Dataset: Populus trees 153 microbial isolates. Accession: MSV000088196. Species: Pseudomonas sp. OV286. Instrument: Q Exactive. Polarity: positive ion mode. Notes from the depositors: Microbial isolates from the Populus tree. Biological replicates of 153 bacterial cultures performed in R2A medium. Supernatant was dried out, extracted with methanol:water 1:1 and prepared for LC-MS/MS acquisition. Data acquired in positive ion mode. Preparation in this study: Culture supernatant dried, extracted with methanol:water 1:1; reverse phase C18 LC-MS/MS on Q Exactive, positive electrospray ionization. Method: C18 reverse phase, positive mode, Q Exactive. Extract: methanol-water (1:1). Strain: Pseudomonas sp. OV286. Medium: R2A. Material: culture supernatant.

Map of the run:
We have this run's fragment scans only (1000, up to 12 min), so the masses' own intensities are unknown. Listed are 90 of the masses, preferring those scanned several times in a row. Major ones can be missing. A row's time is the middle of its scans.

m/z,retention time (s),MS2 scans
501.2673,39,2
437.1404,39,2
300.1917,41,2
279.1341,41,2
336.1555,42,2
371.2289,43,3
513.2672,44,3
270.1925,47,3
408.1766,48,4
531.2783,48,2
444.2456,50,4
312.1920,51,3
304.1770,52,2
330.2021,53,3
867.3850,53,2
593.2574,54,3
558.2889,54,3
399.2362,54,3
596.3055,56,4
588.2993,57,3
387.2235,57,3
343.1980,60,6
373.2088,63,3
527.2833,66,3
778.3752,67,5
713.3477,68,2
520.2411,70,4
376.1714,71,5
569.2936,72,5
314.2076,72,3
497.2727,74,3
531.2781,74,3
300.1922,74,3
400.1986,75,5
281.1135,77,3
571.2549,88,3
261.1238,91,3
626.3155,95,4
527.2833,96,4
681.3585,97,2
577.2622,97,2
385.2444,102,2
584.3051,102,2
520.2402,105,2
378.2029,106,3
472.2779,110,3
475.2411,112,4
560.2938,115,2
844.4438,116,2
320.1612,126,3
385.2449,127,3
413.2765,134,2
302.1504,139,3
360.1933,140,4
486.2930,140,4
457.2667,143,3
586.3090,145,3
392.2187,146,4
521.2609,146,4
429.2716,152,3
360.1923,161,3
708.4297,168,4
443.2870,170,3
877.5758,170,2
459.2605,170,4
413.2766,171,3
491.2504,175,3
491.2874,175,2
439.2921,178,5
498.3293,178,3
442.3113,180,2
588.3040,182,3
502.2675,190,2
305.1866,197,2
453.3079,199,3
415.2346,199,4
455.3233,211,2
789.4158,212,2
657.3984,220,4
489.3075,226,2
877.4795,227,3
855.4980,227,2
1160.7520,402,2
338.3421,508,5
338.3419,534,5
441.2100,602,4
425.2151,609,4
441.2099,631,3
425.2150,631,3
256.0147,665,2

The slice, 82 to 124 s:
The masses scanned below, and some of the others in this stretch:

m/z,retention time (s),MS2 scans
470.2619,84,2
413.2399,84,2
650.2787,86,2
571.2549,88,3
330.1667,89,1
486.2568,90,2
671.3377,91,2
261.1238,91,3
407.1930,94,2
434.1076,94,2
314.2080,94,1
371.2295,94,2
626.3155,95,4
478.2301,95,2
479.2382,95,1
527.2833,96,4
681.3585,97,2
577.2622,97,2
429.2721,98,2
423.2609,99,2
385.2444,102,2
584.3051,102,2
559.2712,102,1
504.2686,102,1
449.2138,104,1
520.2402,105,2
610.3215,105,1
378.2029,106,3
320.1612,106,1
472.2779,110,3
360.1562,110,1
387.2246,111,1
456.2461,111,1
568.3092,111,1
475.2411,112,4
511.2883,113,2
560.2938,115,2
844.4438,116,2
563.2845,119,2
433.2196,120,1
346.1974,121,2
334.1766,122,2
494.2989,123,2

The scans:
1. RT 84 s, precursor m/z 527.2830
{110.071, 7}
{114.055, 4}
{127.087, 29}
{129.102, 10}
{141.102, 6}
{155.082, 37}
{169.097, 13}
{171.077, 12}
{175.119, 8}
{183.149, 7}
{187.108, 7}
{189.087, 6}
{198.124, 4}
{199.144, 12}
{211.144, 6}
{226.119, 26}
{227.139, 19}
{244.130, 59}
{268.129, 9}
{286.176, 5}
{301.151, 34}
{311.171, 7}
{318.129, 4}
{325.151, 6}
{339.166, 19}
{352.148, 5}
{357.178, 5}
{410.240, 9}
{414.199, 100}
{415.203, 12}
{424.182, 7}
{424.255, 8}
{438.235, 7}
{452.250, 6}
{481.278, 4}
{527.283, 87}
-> C23H39N6O8+; most likely C23H38N6O8 as [M+H]+. No structure assigned. This scan alone may not settle the call.
Assigned peaks: 110.071: C5H8N3+; 114.055: C5H8NO2+; 127.087: C6H11N2O+; 141.102: C7H13N2O+; 155.082: C7H11N2O2+; 169.097: C8H13N2O2+; 171.077: C7H11N2O3+; 175.119: C6H15N4O2+; 183.149: C10H19N2O+; 187.108: C8H15N2O3+; 189.087: C7H13N2O4+; 198.124: C9H16N3O2+; 199.144: C10H19N2O2+; 211.144: C11H19N2O2+; 226.119: C10H16N3O3+; 227.139: C11H19N2O3+; 244.130: C10H18N3O4+; 268.129: C12H18N3O4+; 286.176: C13H24N3O4+; 301.151: C12H21N4O5+; 318.129: C12H20N3O7+; 325.151: C14H21N4O5+; 339.166: C15H23N4O5+; 352.148: C11H22N5O8+; 357.178: C15H25N4O6+; 410.240: C19H32N5O5+; 414.199: C17H28N5O7+; 424.182: C18H26N5O7+; 424.255: C20H34N5O5+; 438.235: C20H32N5O6+ loss of C3H7NO2; 452.250: C21H34N5O6+ loss of C2H5NO2; 481.278: C22H37N6O6+ loss of CH2O2; 527.283: C23H39N6O8+ precursor

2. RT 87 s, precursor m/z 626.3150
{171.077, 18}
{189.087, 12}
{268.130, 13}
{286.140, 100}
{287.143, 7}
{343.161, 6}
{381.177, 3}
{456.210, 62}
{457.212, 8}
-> Tentative composition C27H44N7O10+.
Assigned peaks: 171.077: C7H11N2O3+; 189.087: C7H13N2O4+; 268.130: C12H18N3O4+; 456.210: C19H30N5O8+

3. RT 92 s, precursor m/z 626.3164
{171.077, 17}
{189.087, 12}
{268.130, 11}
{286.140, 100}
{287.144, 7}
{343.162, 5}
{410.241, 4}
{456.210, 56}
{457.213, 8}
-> Tentative composition C27H44N7O10+.
Assigned peaks: 171.077: C7H11N2O3+; 189.087: C7H13N2O4+; 343.162: C14H23N4O6+; 456.210: C19H30N5O8+

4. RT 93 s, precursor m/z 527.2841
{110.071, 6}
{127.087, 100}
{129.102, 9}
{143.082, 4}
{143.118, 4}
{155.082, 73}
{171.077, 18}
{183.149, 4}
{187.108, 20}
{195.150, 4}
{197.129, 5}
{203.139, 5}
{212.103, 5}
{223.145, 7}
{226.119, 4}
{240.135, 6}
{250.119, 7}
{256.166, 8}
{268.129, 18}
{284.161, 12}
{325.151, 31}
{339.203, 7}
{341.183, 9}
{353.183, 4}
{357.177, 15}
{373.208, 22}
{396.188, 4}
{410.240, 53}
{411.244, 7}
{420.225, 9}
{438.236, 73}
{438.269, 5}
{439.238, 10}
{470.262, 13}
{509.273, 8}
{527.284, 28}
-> C23H39N6O8+; most likely C23H38N6O8 as [M+H]+. No structure assigned.
Assigned peaks: 110.071: C5H8N3+; 127.087: C6H11N2O+; 143.082: C6H11N2O2+; 143.118: C7H15N2O+; 155.082: C7H11N2O2+; 171.077: C7H11N2O3+; 183.149: C10H19N2O+; 187.108: C8H15N2O3+; 195.150: C11H19N2O+; 197.129: C10H17N2O2+; 203.139: C9H19N2O3+; 212.103: C9H14N3O3+; 223.145: C12H19N2O2+; 226.119: C10H16N3O3+; 240.135: C11H18N3O3+; 250.119: C12H16N3O3+; 256.166: C12H22N3O3+; 268.129: C12H18N3O4+; 284.161: C13H22N3O4+; 325.151: C14H21N4O5+; 339.203: C16H27N4O4+; 341.183: C15H25N4O5+; 353.183: C16H25N4O5+; 357.177: C15H25N4O6+; 373.208: C16H29N4O6+; 396.188: C17H26N5O6+; 410.240: C19H32N5O5+; 420.225: C20H30N5O5+; 438.236: C20H32N5O6+ loss of C3H7NO2; 470.262: C21H36N5O7+ loss of C2H3NO; 509.273: C23H37N6O7+ loss of H2O; 527.284: C23H39N6O8+ precursor

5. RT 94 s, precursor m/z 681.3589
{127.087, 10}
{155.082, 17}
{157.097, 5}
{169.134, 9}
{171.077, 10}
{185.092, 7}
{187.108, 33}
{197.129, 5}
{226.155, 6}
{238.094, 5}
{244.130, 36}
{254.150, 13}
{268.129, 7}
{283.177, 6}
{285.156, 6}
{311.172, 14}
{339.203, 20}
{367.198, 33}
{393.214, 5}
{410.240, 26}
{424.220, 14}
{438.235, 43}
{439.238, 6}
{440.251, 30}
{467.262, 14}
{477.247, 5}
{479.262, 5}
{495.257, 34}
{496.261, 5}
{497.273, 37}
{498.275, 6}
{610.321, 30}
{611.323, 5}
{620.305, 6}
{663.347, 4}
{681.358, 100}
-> C30H49N8O10+; most likely C30H48N8O10 as [M+H]+. No structure assigned.
Assigned peaks: 127.087: C6H11N2O+; 155.082: C7H11N2O2+; 157.097: C7H13N2O2+; 169.134: C9H17N2O+; 171.077: C7H11N2O3+; 185.092: C8H13N2O3+; 187.108: C8H15N2O3+; 197.129: C10H17N2O2+; 226.155: C11H20N3O2+; 238.094: C9H12N5O3+; 244.130: C10H18N3O4+; 254.150: C12H20N3O3+; 268.129: C12H18N3O4+; 283.177: C13H23N4O3+; 285.156: C12H21N4O4+; 495.257: C22H35N6O7+; 497.273: C22H37N6O7+; 610.321: C27H44N7O9+ loss of C3H5NO; 620.305: C28H42N7O9+ loss of C2H7NO; 663.347: C30H47N8O9+ loss of H2O; 681.358: C30H49N8O10+ precursor
Structure candidates for C30H48N8O10 [M+H]+, most likely first: 0.13 CC(N)C(=O)N1CC(O)CC1C(=O)NCC(=O)N1CCCC1C(=O)NC(C(=O)NCC(=O)N1CCCC1C(=O)NC(C)C(=O)O)C(C)C (in silico); 0.87 not listed

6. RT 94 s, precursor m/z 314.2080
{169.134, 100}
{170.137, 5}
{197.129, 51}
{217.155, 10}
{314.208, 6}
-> Likely Pro-Val-Val, CC(C)C(NC(=O)C(NC(=O)C1CCCN1)C(C)C)C(=O)O or a close isomer (C15H27N3O4, [M+H]+). Likely class: Polypeptides.
Assigned peaks: 169.134: C9H17N2O+; 197.129: C10H17N2O2+; 217.155: C10H21N2O3+ loss of C5H7NO; 314.208: C15H28N3O4+ precursor

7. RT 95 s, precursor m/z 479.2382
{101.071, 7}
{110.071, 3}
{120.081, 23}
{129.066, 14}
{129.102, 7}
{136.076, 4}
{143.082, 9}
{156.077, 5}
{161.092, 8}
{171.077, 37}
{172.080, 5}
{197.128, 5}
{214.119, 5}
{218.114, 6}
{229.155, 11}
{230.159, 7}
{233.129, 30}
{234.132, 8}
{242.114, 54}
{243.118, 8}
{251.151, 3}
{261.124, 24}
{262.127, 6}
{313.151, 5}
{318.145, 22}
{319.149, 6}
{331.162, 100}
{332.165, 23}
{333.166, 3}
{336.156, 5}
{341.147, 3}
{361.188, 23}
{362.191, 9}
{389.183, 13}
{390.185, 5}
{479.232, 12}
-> By mass alone: 171.077 C7H11N2O3+, 161.092 C6H13N2O3+, 143.082 C6H11N2O2+, 129.066 C5H9N2O2+, 101.071 C4H9N2O+.

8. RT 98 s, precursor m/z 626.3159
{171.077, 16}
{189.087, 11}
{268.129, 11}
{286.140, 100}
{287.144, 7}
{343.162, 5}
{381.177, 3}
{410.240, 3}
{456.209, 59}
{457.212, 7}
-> Tentative composition C27H44N7O10+.
Assigned peaks: 171.077: C7H11N2O3+; 189.087: C7H13N2O4+; 268.129: C12H18N3O4+; 286.140: C12H20N3O5+; 456.209: C19H30N5O8+

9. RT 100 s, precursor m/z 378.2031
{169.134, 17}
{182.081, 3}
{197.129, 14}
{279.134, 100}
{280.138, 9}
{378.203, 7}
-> [M+H]+ of C19H27N3O5; a weak lead is Val-Pro-Tyr, CC(C)C(N)C(=O)N1CCCC1C(=O)NC(Cc1ccc(O)cc1)C(=O)O or something close to it. Likely class: Carboxylic acids and derivatives.
Assigned peaks: 169.134: C9H17N2O+; 197.129: C10H17N2O2+; 279.134: C14H19N2O4+ loss of C5H9NO; 378.203: C19H28N3O5+ precursor

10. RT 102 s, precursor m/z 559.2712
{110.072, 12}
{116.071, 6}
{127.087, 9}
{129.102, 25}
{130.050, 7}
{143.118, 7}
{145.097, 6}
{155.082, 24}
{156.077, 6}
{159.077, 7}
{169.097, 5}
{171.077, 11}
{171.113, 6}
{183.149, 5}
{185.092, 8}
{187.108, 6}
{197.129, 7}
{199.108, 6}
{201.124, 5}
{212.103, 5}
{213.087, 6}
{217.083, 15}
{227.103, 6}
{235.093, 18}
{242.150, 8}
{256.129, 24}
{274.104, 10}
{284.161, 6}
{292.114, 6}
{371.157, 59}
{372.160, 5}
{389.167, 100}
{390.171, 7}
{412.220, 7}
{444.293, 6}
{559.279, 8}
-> By mass alone: 171.113 C8H15N2O2+, 171.077 C7H11N2O3+, 169.097 C8H13N2O2+, 159.077 C6H11N2O3+, 156.077 C6H10N3O2+, 155.082 C7H11N2O2+, 145.097 C6H13N2O2+, 143.118 C7H15N2O+, 130.050 C5H8NO3+, 127.087 C6H11N2O+, 116.071 C5H10NO2+, 110.072 C5H8N3+.

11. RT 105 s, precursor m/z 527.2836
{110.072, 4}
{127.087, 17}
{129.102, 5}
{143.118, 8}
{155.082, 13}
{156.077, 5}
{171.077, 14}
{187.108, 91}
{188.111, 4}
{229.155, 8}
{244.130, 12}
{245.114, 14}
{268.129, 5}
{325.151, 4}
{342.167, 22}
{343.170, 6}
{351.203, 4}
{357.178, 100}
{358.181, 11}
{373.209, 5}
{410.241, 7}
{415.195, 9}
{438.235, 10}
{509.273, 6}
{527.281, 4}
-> C23H39N6O8+; most likely C23H38N6O8 as [M+H]+. No structure assigned. This scan alone may not settle the call.
Assigned peaks: 110.072: C5H8N3+; 127.087: C6H11N2O+; 143.118: C7H15N2O+; 155.082: C7H11N2O2+; 156.077: C6H10N3O2+; 171.077: C7H11N2O3+; 187.108: C8H15N2O3+; 229.155: C11H21N2O3+; 244.130: C10H18N3O4+; 245.114: C10H17N2O5+; 268.129: C12H18N3O4+; 342.167: C15H24N3O6+; 357.178: C15H25N4O6+; 373.209: C16H29N4O6+; 410.241: C19H32N5O5+; 415.195: C16H27N6O7+; 438.235: C20H32N5O6+ loss of C3H7NO2; 509.273: C23H37N6O7+ loss of H2O; 527.281: C23H39N6O8+ precursor

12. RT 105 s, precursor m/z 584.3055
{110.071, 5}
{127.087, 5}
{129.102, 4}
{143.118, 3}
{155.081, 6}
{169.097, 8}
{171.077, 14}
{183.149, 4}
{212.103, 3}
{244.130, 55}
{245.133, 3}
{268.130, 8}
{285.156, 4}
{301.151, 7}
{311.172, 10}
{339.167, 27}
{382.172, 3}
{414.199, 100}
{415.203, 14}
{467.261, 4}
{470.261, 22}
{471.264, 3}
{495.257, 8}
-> Tentative composition C25H42N7O9+.
Assigned peaks: 110.071: C5H8N3+; 127.087: C6H11N2O+; 155.081: C7H11N2O2+; 169.097: C8H13N2O2+; 171.077: C7H11N2O3+; 244.130: C10H18N3O4+; 268.130: C12H18N3O4+; 301.151: C12H21N4O5+; 311.172: C14H23N4O4+; 339.167: C15H23N4O5+; 414.199: C17H28N5O7+; 467.261: C21H35N6O6+; 470.261: C21H36N5O7+; 495.257: C22H35N6O7+ loss of C3H7NO2

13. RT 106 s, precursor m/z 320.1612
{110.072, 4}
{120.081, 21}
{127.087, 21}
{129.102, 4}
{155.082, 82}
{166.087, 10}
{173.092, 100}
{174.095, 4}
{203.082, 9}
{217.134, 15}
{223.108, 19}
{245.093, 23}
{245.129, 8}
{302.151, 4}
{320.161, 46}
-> [M+H]+ of C16H21N3O4; a weak lead is Pro-Gly-Phe, O=C(CNC(=O)C1CCCN1)NC(Cc1ccccc1)C(=O)O or something close to it. Likely class: Polypeptides.
Assigned peaks: 110.072: C5H8N3+; 127.087: C6H11N2O+; 155.082: C7H11N2O2+; 166.087: C9H12NO2+; 173.092: C7H13N2O3+; 203.082: C11H11N2O2+; 217.134: C13H17N2O+; 223.108: C11H15N2O3+ loss of C5H7NO; 245.093: C13H13N2O3+ loss of C3H9NO; 245.129: C14H17N2O2+ loss of C2H5NO2; 302.151: C16H20N3O3+ loss of H2O; 320.161: C16H22N3O4+ precursor

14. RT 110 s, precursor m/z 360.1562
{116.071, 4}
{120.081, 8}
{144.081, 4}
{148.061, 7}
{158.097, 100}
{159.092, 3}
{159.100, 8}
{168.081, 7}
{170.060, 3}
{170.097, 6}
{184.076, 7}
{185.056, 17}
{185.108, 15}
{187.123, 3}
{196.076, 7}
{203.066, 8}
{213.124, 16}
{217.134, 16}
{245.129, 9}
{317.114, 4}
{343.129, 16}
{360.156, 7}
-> C18H22N3O5+; most likely C18H21N3O5 as [M+H]+. No structure assigned.
Assigned peaks: 116.071: C5H10NO2+; 144.081: C10H10N+; 148.061: C5H10NO4+; 158.097: C11H12N+; 168.081: C12H10N+; 170.097: C12H12N+; 184.076: C12H10NO+; 185.056: C7H9N2O4+; 185.108: C12H13N2+; 196.076: C13H10NO+; 203.066: C7H11N2O5+; 213.124: C10H17N2O3+; 217.134: C13H17N2O+; 245.129: C14H17N2O2+; 317.114: C16H17N2O5+ loss of C2H5N; 343.129: C18H19N2O5+ loss of NH3; 360.156: C18H22N3O5+ precursor
Structure candidates for C18H21N3O5 [M+H]+, most likely first: 0.14 CC1NC(C(=O)NC(CCC(=O)O)C(=O)O)Cc2c1[nH]c1ccccc21 (in silico); 0.86 not listed

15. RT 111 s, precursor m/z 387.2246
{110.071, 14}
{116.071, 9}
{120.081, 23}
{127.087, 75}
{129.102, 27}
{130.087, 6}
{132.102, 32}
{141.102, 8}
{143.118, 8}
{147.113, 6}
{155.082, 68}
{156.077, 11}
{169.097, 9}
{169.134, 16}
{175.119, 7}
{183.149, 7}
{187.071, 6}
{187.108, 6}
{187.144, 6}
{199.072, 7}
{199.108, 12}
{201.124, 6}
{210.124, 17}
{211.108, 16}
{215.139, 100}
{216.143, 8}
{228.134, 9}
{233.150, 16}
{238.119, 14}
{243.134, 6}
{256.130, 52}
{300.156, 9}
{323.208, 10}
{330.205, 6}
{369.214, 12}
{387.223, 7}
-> C17H31N4O6+; most likely C17H30N4O6 as [M+H]+. No structure assigned. Likely class: Polypeptides.
Assigned peaks: 110.071: C5H8N3+; 116.071: C5H10NO2+; 127.087: C6H11N2O+; 130.087: C6H12NO2+; 132.102: C6H14NO2+; 141.102: C7H13N2O+; 143.118: C7H15N2O+; 147.113: C6H15N2O2+; 155.082: C7H11N2O2+; 156.077: C6H10N3O2+; 169.097: C8H13N2O2+; 169.134: C9H17N2O+; 175.119: C6H15N4O2+; 183.149: C10H19N2O+; 187.071: C7H11N2O4+; 187.108: C8H15N2O3+; 187.144: C9H19N2O2+; 199.072: C8H11N2O4+; 199.108: C9H15N2O3+; 201.124: C9H17N2O3+; 210.124: C10H16N3O2+; 211.108: C10H15N2O3+; 215.139: C10H19N2O3+; 228.134: C10H18N3O3+; 233.150: C10H21N2O4+; 238.119: C11H16N3O3+; 243.134: C11H19N2O4+; 256.130: C11H18N3O4+; 300.156: C13H22N3O5+ loss of C4H9NO; 323.208: C16H27N4O3+ loss of CH2O2 + H2O; 369.214: C17H29N4O5+ loss of H2O; 387.223: C17H31N4O6+ precursor

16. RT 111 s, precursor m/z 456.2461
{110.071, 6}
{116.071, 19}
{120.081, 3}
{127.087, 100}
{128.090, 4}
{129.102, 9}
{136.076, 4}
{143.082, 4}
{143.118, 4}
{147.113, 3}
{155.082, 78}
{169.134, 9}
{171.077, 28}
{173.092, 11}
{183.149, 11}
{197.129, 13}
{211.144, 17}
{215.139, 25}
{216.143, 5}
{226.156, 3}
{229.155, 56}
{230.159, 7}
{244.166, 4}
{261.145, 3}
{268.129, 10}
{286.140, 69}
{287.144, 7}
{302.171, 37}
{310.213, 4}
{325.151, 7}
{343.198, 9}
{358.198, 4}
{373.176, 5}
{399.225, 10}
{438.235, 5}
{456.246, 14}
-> C20H34N5O7+; most likely C20H33N5O7 as [M+H]+. No structure assigned. Likely class: Polypeptides.
Assigned peaks: 110.071: C5H8N3+; 116.071: C5H10NO2+; 127.087: C6H11N2O+; 143.082: C6H11N2O2+; 155.082: C7H11N2O2+; 169.134: C9H17N2O+; 171.077: C7H11N2O3+; 173.092: C7H13N2O3+; 183.149: C10H19N2O+; 197.129: C10H17N2O2+; 211.144: C11H19N2O2+; 215.139: C10H19N2O3+; 229.155: C11H21N2O3+; 268.129: C12H18N3O4+; 286.140: C12H20N3O5+; 302.171: C13H24N3O5+; 325.151: C14H21N4O5+; 343.198: C15H27N4O5+; 399.225: C18H31N4O6+ loss of C2H3NO; 438.235: C20H32N5O6+ loss of H2O; 456.246: C20H34N5O7+ precursor

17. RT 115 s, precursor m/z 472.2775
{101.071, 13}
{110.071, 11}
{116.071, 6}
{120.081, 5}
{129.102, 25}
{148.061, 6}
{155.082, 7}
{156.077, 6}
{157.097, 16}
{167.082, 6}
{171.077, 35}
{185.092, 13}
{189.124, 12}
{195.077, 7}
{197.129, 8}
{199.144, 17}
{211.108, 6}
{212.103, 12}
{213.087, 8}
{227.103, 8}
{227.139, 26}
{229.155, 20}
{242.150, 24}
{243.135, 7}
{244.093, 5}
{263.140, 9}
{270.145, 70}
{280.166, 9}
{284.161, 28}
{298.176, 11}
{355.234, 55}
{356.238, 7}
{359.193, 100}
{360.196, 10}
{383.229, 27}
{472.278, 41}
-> C21H38N5O7+; most likely C21H37N5O7 as [M+H]+. No structure assigned.
Assigned peaks: 101.071: C4H9N2O+; 110.071: C5H8N3+; 116.071: C5H10NO2+; 148.061: C5H10NO4+; 155.082: C7H11N2O2+; 156.077: C6H10N3O2+; 157.097: C7H13N2O2+; 167.082: C8H11N2O2+; 171.077: C7H11N2O3+; 185.092: C8H13N2O3+; 189.124: C8H17N2O3+; 195.077: C9H11N2O3+; 197.129: C10H17N2O2+; 199.144: C10H19N2O2+; 211.108: C10H15N2O3+; 212.103: C9H14N3O3+; 213.087: C9H13N2O4+; 227.103: C10H15N2O4+; 227.139: C11H19N2O3+; 229.155: C11H21N2O3+; 242.150: C11H20N3O3+; 243.135: C11H19N2O4+; 244.093: C9H14N3O5+; 263.140: C14H19N2O3+; 270.145: C12H20N3O4+; 280.166: C14H22N3O3+; 284.161: C13H22N3O4+; 298.176: C14H24N3O4+; 355.234: C17H31N4O4+; 359.193: C15H27N4O6+; 383.229: C18H31N4O5+ loss of C3H7NO2; 472.278: C21H38N5O7+ precursor

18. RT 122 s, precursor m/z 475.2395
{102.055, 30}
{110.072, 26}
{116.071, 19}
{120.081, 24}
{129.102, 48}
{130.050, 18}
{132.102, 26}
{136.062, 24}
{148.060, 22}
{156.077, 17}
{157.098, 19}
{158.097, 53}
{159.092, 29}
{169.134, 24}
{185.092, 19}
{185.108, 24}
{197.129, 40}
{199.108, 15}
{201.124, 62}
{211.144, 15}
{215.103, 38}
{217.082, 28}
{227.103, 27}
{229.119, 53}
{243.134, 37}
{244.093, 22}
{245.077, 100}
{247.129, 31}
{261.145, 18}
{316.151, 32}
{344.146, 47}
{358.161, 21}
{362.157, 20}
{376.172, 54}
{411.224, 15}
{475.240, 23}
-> C20H35N4O9+; most likely C20H34N4O9 as [M+H]+. No structure assigned. Likely class: Polypeptides.
Assigned peaks: 102.055: C4H8NO2+; 110.072: C5H8N3+; 116.071: C5H10NO2+; 130.050: C5H8NO3+; 132.102: C6H14NO2+; 148.060: C5H10NO4+; 156.077: C6H10N3O2+; 157.098: C7H13N2O2+; 158.097: C11H12N+; 159.092: C10H11N2+; 169.134: C9H17N2O+; 185.092: C8H13N2O3+; 185.108: C12H13N2+; 197.129: C10H17N2O2+; 199.108: C9H15N2O3+; 201.124: C9H17N2O3+; 211.144: C11H19N2O2+; 215.103: C9H15N2O4+; 217.082: C8H13N2O5+; 227.103: C10H15N2O4+; 229.119: C10H17N2O4+; 243.134: C11H19N2O4+; 244.093: C9H14N3O5+; 245.077: C9H13N2O6+; 247.129: C10H19N2O5+; 261.145: C11H21N2O5+; 316.151: C13H22N3O6+; 344.146: C14H22N3O7+; 358.161: C15H24N3O7+; 376.172: C15H26N3O8+ loss of C5H9NO; 411.224: C19H31N4O6+ loss of CH2O2 + H2O; 475.240: C20H35N4O9+ precursor

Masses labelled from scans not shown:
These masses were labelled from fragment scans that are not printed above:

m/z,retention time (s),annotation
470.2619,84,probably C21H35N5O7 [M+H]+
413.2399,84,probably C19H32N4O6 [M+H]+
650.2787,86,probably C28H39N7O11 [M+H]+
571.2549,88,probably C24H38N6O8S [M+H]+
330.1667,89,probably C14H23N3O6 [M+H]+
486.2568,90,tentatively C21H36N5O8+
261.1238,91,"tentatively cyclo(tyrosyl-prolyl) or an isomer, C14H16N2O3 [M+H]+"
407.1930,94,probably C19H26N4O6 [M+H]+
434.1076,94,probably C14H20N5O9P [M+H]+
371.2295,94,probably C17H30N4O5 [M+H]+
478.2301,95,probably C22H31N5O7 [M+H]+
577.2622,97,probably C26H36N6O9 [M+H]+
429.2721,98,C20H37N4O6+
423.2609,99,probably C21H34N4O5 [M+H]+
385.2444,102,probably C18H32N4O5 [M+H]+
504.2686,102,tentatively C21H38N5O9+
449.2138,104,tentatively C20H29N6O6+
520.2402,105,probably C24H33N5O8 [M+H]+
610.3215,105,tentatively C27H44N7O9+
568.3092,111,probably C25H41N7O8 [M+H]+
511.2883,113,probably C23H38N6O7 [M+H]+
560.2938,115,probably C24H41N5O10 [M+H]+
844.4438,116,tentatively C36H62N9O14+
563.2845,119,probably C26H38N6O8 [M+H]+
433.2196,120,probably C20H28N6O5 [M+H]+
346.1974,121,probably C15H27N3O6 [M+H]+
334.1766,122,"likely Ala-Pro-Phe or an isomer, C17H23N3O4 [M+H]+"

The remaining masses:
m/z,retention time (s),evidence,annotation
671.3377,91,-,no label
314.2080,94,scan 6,"likely Pro-Val-Val or an isomer, C15H27N3O4 [M+H]+"
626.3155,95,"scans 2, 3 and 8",tentatively C27H44N7O10+
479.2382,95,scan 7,no label
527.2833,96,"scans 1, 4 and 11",probably C23H38N6O8 [M+H]+
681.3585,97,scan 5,probably C30H48N8O10 [M+H]+
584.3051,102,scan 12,tentatively C25H42N7O9+
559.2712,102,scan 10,no label
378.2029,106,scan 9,"tentatively Val-Pro-Tyr or an isomer, C19H27N3O5 [M+H]+"
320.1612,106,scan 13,"tentatively Pro-Gly-Phe or an isomer, C16H21N3O4 [M+H]+"
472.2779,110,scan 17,probably C21H37N5O7 [M+H]+
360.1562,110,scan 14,probably C18H21N3O5 [M+H]+
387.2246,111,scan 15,probably C17H30N4O6 [M+H]+
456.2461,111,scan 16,probably C20H33N5O7 [M+H]+
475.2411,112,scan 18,probably C20H34N4O9 [M+H]+
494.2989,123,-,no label